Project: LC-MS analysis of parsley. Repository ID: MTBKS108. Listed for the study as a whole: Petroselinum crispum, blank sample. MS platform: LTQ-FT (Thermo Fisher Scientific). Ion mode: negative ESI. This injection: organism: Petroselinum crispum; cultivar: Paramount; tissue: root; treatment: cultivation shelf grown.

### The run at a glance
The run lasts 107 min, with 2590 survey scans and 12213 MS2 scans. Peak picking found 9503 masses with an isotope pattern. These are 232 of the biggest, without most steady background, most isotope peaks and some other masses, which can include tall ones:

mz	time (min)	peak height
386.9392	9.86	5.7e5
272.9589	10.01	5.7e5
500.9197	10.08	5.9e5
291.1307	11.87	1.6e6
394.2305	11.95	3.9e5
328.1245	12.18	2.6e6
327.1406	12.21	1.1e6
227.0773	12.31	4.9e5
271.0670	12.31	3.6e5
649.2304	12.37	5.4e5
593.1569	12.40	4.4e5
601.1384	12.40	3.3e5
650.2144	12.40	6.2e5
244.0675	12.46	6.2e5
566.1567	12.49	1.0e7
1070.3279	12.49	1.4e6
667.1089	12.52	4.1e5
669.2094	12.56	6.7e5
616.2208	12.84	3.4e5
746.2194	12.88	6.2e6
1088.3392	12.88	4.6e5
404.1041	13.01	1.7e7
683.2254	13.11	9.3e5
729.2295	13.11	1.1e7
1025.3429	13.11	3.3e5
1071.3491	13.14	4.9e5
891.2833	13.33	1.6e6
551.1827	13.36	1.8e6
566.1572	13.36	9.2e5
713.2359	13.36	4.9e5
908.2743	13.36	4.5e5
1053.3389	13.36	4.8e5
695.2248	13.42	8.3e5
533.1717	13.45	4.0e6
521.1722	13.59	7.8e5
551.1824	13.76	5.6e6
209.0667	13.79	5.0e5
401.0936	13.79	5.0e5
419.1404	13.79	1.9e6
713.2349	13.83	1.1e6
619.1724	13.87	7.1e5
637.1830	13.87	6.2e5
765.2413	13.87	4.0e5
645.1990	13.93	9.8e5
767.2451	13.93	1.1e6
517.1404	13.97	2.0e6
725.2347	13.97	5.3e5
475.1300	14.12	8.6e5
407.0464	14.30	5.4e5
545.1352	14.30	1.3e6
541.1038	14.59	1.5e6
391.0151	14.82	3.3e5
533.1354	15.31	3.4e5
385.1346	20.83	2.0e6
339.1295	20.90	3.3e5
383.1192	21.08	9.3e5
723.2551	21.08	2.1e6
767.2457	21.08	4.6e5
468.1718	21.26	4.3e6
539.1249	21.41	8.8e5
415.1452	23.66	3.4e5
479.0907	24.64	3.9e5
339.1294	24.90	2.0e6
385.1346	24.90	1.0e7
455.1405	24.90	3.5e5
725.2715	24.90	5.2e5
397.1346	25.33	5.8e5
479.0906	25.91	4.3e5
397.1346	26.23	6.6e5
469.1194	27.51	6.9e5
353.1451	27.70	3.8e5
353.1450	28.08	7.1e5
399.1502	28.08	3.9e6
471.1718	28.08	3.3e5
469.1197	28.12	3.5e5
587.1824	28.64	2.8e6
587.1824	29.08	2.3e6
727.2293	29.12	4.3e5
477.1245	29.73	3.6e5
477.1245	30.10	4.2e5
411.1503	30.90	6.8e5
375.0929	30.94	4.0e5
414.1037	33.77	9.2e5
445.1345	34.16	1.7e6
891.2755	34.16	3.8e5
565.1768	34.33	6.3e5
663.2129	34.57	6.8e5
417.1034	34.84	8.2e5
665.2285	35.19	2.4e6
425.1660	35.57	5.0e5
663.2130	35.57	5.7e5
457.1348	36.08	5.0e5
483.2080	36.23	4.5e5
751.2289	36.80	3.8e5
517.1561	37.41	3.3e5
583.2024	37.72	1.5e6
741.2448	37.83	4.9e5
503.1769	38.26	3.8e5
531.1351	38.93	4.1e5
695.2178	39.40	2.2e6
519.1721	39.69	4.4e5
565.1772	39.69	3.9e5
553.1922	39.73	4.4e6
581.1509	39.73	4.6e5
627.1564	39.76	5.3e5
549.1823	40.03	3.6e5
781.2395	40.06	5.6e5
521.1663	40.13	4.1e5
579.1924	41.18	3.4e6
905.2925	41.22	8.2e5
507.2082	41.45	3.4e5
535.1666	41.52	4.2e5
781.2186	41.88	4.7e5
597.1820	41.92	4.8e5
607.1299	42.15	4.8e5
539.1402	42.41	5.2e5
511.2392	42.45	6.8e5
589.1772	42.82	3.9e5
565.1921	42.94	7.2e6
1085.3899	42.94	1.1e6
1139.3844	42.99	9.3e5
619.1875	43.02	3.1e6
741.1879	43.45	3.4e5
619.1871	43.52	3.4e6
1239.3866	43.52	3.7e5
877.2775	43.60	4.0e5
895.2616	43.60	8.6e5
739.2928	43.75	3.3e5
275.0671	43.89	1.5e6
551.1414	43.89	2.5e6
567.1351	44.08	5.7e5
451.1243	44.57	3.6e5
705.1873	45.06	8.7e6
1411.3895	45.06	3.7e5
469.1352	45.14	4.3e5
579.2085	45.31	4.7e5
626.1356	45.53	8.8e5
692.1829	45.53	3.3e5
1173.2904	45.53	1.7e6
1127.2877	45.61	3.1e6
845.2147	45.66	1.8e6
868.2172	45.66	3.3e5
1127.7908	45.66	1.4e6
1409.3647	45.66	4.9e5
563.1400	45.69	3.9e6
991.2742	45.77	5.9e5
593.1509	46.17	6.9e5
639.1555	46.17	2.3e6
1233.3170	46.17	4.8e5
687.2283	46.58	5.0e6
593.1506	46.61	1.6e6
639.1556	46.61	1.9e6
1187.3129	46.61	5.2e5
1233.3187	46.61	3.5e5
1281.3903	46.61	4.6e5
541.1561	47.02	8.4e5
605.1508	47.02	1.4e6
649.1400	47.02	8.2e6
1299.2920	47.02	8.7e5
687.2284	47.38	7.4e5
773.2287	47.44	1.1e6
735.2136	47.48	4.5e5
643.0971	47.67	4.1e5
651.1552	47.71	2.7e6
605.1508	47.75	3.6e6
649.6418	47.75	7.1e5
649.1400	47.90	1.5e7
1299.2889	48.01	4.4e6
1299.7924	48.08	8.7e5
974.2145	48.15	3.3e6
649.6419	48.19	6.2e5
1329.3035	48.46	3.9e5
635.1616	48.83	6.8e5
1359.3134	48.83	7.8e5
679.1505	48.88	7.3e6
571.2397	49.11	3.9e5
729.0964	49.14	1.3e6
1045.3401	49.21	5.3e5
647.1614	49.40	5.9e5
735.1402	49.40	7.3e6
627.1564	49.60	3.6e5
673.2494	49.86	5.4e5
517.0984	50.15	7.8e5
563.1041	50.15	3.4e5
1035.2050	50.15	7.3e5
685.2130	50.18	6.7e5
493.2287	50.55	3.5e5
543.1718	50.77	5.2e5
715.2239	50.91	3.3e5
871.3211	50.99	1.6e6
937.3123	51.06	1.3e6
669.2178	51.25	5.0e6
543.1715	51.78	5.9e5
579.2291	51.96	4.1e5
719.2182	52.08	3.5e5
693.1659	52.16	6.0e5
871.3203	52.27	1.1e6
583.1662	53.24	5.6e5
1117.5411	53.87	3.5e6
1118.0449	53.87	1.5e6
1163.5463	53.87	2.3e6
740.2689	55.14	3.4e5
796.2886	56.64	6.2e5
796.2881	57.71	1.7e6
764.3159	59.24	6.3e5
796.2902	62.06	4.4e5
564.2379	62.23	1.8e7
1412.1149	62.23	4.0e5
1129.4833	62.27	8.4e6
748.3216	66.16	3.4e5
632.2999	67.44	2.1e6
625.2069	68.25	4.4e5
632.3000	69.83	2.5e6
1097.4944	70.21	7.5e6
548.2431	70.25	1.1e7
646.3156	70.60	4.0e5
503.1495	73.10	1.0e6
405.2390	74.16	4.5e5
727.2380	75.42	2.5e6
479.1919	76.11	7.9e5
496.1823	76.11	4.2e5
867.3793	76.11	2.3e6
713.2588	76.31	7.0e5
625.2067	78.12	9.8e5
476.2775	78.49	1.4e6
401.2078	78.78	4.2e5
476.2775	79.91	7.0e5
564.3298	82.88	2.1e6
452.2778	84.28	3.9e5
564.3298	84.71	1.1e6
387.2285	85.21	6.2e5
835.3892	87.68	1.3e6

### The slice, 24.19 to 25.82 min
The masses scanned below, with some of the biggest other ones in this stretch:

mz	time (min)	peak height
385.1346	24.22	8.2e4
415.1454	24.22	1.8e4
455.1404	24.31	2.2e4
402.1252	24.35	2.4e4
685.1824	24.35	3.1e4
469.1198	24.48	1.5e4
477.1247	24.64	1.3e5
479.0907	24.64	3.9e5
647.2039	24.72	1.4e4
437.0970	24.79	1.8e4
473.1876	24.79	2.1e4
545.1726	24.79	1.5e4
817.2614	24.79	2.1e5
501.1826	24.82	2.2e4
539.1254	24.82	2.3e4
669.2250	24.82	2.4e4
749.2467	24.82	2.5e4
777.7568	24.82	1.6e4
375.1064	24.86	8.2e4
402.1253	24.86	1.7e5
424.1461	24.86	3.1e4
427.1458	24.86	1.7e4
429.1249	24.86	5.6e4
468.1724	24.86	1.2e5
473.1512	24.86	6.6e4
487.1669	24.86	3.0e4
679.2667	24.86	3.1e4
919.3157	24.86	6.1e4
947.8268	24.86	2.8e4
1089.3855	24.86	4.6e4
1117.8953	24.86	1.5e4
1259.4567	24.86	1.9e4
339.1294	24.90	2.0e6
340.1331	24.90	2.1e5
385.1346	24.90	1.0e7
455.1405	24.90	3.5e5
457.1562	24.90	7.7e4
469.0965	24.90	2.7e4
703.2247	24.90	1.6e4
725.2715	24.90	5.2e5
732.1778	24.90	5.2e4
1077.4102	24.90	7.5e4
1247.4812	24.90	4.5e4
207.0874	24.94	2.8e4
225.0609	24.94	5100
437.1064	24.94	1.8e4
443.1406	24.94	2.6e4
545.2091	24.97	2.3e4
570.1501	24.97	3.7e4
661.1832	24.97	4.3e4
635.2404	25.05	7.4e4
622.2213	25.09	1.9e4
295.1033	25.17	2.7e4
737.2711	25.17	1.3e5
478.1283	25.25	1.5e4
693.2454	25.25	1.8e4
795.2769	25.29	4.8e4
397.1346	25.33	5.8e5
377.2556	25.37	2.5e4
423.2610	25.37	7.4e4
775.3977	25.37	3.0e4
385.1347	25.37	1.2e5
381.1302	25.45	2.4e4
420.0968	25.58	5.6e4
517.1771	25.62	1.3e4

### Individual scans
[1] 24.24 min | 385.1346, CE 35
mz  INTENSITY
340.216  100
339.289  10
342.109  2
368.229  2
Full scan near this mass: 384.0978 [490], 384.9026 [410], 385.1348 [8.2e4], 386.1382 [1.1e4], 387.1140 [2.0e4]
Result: Ion formula probably C14H25O12-. Another ion of the same compound would help confirm this. Much of the strong signal is not assigned to this ion.

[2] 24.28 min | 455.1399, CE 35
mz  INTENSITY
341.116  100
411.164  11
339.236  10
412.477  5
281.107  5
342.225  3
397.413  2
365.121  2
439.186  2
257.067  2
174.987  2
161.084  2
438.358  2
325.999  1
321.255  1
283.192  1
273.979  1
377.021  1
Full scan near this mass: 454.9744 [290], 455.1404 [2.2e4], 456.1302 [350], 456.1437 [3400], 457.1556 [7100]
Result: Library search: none. Candidate ion formulas, none certain: C22H23N4O5S- 0.12.

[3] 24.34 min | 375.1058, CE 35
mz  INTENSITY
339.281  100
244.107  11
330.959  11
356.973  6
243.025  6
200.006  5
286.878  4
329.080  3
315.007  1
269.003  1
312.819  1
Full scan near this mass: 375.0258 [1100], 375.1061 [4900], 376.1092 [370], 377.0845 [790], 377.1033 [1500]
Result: Ion formula probably C13H24ClO10-. Another ion of the same compound would help confirm this. Much of the strong signal is not assigned to this ion.

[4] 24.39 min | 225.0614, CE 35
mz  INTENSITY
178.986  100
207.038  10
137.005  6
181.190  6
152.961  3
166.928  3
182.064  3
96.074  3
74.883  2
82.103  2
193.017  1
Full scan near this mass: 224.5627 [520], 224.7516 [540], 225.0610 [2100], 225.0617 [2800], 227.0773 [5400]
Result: Composition C7H13O8-; not identified further. This scan alone may not settle the call. Much of the strong signal is not assigned to this ion. The spectrum may be mixed.

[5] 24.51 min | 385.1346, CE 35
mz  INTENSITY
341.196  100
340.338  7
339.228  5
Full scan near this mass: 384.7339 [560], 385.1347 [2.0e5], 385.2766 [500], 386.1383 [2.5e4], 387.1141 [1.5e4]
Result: Comes out with scan 3, and together they fit one molecule, C13H24O10, as [M+Cl]- there and [M+HCOO]- here. So this ion is probably C14H25O12-.

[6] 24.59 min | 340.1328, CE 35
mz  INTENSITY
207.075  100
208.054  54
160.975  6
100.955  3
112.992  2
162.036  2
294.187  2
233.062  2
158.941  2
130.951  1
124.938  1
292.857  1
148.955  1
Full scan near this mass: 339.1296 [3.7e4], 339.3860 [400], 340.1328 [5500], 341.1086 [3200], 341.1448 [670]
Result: Ion formula probably C13H23O10-. What was isolated is the M+1 isotope of that ion.

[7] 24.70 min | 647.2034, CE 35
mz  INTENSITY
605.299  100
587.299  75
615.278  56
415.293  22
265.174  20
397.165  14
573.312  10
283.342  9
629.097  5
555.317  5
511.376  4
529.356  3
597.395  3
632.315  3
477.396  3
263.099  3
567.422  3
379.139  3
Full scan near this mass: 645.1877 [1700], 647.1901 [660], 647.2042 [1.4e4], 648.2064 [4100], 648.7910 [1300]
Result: Ion formula probably C24H39O20-. This scan alone may not settle the call. Much of the strong signal is not assigned to this ion.

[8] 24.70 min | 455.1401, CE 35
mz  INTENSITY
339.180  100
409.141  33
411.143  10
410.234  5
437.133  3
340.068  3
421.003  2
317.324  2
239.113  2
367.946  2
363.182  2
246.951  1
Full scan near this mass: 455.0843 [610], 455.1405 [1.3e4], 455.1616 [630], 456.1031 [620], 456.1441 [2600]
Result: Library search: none. Candidate ion formulas, none certain: C21H29O7P2- 0.75. If right, neutral C21H30O7P2, [M-H]-.

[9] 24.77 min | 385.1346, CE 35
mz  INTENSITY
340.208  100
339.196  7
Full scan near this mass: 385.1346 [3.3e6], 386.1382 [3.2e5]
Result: This mass peaks at the same time as that of scan 3, and the two masses fit one molecule, C13H24O10, as [M+Cl]- there and [M+HCOO]- here. The ion is then C14H25O12-.

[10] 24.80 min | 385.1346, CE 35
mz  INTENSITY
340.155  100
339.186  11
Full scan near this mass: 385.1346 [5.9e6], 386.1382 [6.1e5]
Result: This mass peaks at the same time as that of scan 3, and together they fit one molecule, C13H24O10, as [M+Cl]- there and [M+HCOO]- here. So this ion is probably C14H25O12-.

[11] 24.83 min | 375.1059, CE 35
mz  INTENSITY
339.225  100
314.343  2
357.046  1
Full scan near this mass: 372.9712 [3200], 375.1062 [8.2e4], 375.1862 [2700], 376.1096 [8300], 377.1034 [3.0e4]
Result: Composition C13H24ClO10-; not identified further. Another ion of the same compound would help confirm this. Much of the strong signal is not assigned to this ion.

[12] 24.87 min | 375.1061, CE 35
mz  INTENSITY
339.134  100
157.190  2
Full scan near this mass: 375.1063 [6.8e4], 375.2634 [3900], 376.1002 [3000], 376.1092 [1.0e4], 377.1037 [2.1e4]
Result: Composition C13H24ClO10-; not identified further. Another ion of the same compound would help confirm this. Much of the strong signal is not assigned to this ion.

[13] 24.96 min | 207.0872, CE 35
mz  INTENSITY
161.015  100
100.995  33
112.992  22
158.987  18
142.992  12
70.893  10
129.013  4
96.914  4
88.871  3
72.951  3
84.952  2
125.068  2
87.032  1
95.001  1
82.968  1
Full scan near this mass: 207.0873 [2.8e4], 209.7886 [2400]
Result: Ion formula probably C8H15O6-. Much of the strong signal is not assigned to this ion.

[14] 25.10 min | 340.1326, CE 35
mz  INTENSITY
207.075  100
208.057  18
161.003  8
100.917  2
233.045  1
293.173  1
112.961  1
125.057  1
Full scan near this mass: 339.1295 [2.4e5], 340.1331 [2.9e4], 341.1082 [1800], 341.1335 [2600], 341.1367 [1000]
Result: Ion formula probably C13H23O10-. What was isolated is the M+1 isotope of that ion.

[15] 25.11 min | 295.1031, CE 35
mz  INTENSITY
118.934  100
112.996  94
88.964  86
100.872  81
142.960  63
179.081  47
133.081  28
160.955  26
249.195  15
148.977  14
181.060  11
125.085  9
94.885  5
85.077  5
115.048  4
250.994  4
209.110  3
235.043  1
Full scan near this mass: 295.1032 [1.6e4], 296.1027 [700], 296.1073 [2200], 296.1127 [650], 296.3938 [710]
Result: Composition C11H19O9-; not identified further. This scan alone may not settle the call. Much of the strong signal is not assigned to this ion.

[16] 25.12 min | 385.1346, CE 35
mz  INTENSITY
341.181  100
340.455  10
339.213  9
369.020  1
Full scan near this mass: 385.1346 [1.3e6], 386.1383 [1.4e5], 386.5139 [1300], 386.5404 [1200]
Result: This mass peaks at the same time as that of scan 3, and together they fit one molecule, C13H24O10, as [M+Cl]- there and [M+HCOO]- here. The ion is then C14H25O12-.

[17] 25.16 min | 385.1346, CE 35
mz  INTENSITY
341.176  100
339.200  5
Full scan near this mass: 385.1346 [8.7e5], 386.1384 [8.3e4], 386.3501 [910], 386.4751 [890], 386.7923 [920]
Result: This mass peaks at the same time as that of scan 3, and together they fit one molecule, C13H24O10, as [M+Cl]- there and [M+HCOO]- here. That would make the ion C14H25O12-.

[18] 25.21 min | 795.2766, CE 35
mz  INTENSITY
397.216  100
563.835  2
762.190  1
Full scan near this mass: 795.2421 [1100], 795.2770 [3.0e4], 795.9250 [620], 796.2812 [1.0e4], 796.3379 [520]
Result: Ion formula probably C30H51O24-. Confidence 0.58.

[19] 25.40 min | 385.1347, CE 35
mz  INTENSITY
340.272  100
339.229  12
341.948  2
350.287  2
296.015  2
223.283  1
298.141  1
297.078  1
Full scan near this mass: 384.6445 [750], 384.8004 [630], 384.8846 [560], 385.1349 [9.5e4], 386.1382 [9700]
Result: Composition C14H25O12-; not identified further. Another ion of the same compound would help confirm this. Much of the strong signal is not assigned to this ion.

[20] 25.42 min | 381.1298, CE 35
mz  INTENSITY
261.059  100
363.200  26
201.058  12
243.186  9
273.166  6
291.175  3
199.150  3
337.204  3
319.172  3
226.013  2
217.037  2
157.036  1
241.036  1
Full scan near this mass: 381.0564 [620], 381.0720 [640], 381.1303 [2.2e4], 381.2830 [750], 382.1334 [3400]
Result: Composition C17H21N2O8-; not identified further. This scan alone may not settle the call. Much of the strong signal is not assigned to this ion.

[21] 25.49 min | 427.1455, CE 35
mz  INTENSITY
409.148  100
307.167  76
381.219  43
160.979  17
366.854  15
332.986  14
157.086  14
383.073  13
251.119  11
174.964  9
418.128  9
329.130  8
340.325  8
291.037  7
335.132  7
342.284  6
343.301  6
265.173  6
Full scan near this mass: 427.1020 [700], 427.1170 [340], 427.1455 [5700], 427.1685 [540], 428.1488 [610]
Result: Ion formula probably C16H27O13-. This scan alone may not settle the call. Much of the strong signal is not assigned to this ion.

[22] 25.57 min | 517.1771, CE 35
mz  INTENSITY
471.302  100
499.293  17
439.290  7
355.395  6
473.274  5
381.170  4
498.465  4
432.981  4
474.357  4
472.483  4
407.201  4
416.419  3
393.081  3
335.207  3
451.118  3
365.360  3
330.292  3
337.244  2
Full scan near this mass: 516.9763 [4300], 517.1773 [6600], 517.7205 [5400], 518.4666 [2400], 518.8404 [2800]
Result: Ion formula probably C19H33O16-. Much of the strong signal is not assigned to this ion. The spectrum may be mixed.

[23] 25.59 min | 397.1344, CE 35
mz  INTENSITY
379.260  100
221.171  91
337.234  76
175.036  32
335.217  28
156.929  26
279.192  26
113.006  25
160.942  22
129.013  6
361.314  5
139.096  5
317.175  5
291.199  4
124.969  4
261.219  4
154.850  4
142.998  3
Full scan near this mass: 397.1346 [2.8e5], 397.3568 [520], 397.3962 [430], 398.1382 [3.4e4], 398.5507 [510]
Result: Composition C15H25O12-; not identified further. This scan alone may not settle the call. Much of the strong signal is not assigned to this ion.

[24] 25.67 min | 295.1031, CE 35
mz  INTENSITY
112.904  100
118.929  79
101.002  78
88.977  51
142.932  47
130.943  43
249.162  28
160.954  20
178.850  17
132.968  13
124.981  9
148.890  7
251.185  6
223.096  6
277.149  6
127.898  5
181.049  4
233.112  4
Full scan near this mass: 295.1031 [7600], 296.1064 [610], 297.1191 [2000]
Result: Composition C11H19O9-; not identified further. This scan alone may not settle the call. Much of the strong signal is not assigned to this ion.

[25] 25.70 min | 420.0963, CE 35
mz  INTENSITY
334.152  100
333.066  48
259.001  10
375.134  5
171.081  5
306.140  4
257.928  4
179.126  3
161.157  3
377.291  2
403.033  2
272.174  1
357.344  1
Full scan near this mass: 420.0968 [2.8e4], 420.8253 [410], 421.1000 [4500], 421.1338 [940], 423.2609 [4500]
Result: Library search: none. Candidate ion formulas, none certain: C16H24NO8P2- 0.21.

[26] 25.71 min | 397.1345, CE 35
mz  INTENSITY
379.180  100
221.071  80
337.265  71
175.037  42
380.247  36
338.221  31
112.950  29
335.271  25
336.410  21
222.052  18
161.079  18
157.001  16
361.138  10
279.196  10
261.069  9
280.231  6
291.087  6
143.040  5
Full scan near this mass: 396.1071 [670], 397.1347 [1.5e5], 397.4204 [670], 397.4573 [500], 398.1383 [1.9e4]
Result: Composition C15H25O12-; not identified further. This scan alone may not settle the call. Much of the strong signal is not assigned to this ion.

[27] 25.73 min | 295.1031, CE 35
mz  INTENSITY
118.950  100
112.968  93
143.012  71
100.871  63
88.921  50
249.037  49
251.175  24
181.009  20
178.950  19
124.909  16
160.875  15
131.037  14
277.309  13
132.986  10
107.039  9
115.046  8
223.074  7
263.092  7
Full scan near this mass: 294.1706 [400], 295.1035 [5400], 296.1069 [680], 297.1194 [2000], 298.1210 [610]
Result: Composition C11H19O9-; not identified further. This scan alone may not settle the call. Much of the strong signal is not assigned to this ion.

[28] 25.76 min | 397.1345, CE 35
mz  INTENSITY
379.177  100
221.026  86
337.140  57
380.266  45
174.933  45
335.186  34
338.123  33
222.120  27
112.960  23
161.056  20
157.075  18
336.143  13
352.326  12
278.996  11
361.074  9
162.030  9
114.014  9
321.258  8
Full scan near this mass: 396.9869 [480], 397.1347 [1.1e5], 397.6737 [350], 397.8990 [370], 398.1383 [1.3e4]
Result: Composition C15H25O12-; not identified further. This scan alone may not settle the call. Much of the strong signal is not assigned to this ion.

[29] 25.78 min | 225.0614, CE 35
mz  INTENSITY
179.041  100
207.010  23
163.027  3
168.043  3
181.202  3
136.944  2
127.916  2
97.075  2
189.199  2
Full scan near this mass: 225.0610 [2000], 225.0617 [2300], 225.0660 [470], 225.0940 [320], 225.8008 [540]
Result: Ion formula probably C7H13O8-. This scan alone may not settle the call. Much of the strong signal is not assigned to this ion. The spectrum may be mixed.

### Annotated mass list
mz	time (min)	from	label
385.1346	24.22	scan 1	tentatively C14H25O12- (the spectrum may be mixed)
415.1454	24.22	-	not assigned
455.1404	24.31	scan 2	not assigned
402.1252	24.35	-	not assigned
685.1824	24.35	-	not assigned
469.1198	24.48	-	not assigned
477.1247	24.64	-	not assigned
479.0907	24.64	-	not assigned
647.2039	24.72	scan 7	tentatively C24H39O20- (the spectrum may be mixed)
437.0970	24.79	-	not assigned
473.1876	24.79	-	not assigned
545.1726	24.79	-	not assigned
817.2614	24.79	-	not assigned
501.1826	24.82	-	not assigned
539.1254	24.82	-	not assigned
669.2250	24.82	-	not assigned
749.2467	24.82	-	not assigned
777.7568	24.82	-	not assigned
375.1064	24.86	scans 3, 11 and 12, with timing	probably [M+Cl]- of the molecule that gives 385.1346 (C13H24O10)
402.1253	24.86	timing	probably [M+NO3]- of the molecule that gives 385.1346 (C13H24O10)
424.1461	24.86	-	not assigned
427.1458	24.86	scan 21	tentatively C16H27O13- (the spectrum may be mixed)
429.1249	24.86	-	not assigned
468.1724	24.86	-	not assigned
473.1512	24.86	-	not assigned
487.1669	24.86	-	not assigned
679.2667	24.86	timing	probably [2M-H]- of the molecule that gives 385.1346 (C13H24O10)
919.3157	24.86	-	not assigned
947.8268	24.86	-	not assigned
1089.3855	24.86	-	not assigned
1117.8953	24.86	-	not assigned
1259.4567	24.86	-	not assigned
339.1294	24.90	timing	probably [M-H]- of the molecule that gives 385.1346 (C13H24O10)
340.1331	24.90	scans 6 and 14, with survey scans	probably an isotope peak of 339.1294
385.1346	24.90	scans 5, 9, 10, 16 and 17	probably C14H25O12- (the spectrum may be mixed), which with 339.1294, 375.1064, 402.1253 and 679.2667 fits [M+HCOO]- of C13H24O10
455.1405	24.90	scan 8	not assigned
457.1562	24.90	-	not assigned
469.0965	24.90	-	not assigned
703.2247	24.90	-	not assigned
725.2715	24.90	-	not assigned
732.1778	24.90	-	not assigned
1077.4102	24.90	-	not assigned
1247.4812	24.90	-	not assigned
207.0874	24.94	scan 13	tentatively C8H15O6- (the spectrum may be mixed)
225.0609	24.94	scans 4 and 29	probably C7H13O8- (the spectrum may be mixed)
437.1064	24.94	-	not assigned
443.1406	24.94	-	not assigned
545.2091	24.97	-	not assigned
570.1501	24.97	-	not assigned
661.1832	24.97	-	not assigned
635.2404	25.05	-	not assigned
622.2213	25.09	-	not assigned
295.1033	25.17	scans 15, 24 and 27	probably C11H19O9- (the spectrum may be mixed)
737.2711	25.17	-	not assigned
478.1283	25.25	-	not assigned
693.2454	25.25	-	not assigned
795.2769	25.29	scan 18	tentatively C30H51O24-
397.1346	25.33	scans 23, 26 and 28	probably C15H25O12- (the spectrum may be mixed)
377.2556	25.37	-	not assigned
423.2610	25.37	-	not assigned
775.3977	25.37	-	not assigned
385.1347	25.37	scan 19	probably C14H25O12- (the spectrum may be mixed)
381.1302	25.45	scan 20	probably C17H21N2O8- (the spectrum may be mixed)
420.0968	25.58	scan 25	not assigned
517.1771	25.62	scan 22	tentatively C19H33O16- (the spectrum may be mixed)

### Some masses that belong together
- At 24.90 min, 5 masses probably come from one molecule, C13H24O10: 385.1346 [M+HCOO]-, 339.1294 [M-H]-, 375.1064 [M+Cl]-, 402.1253 [M+NO3]- and 679.2667 [2M-H]-.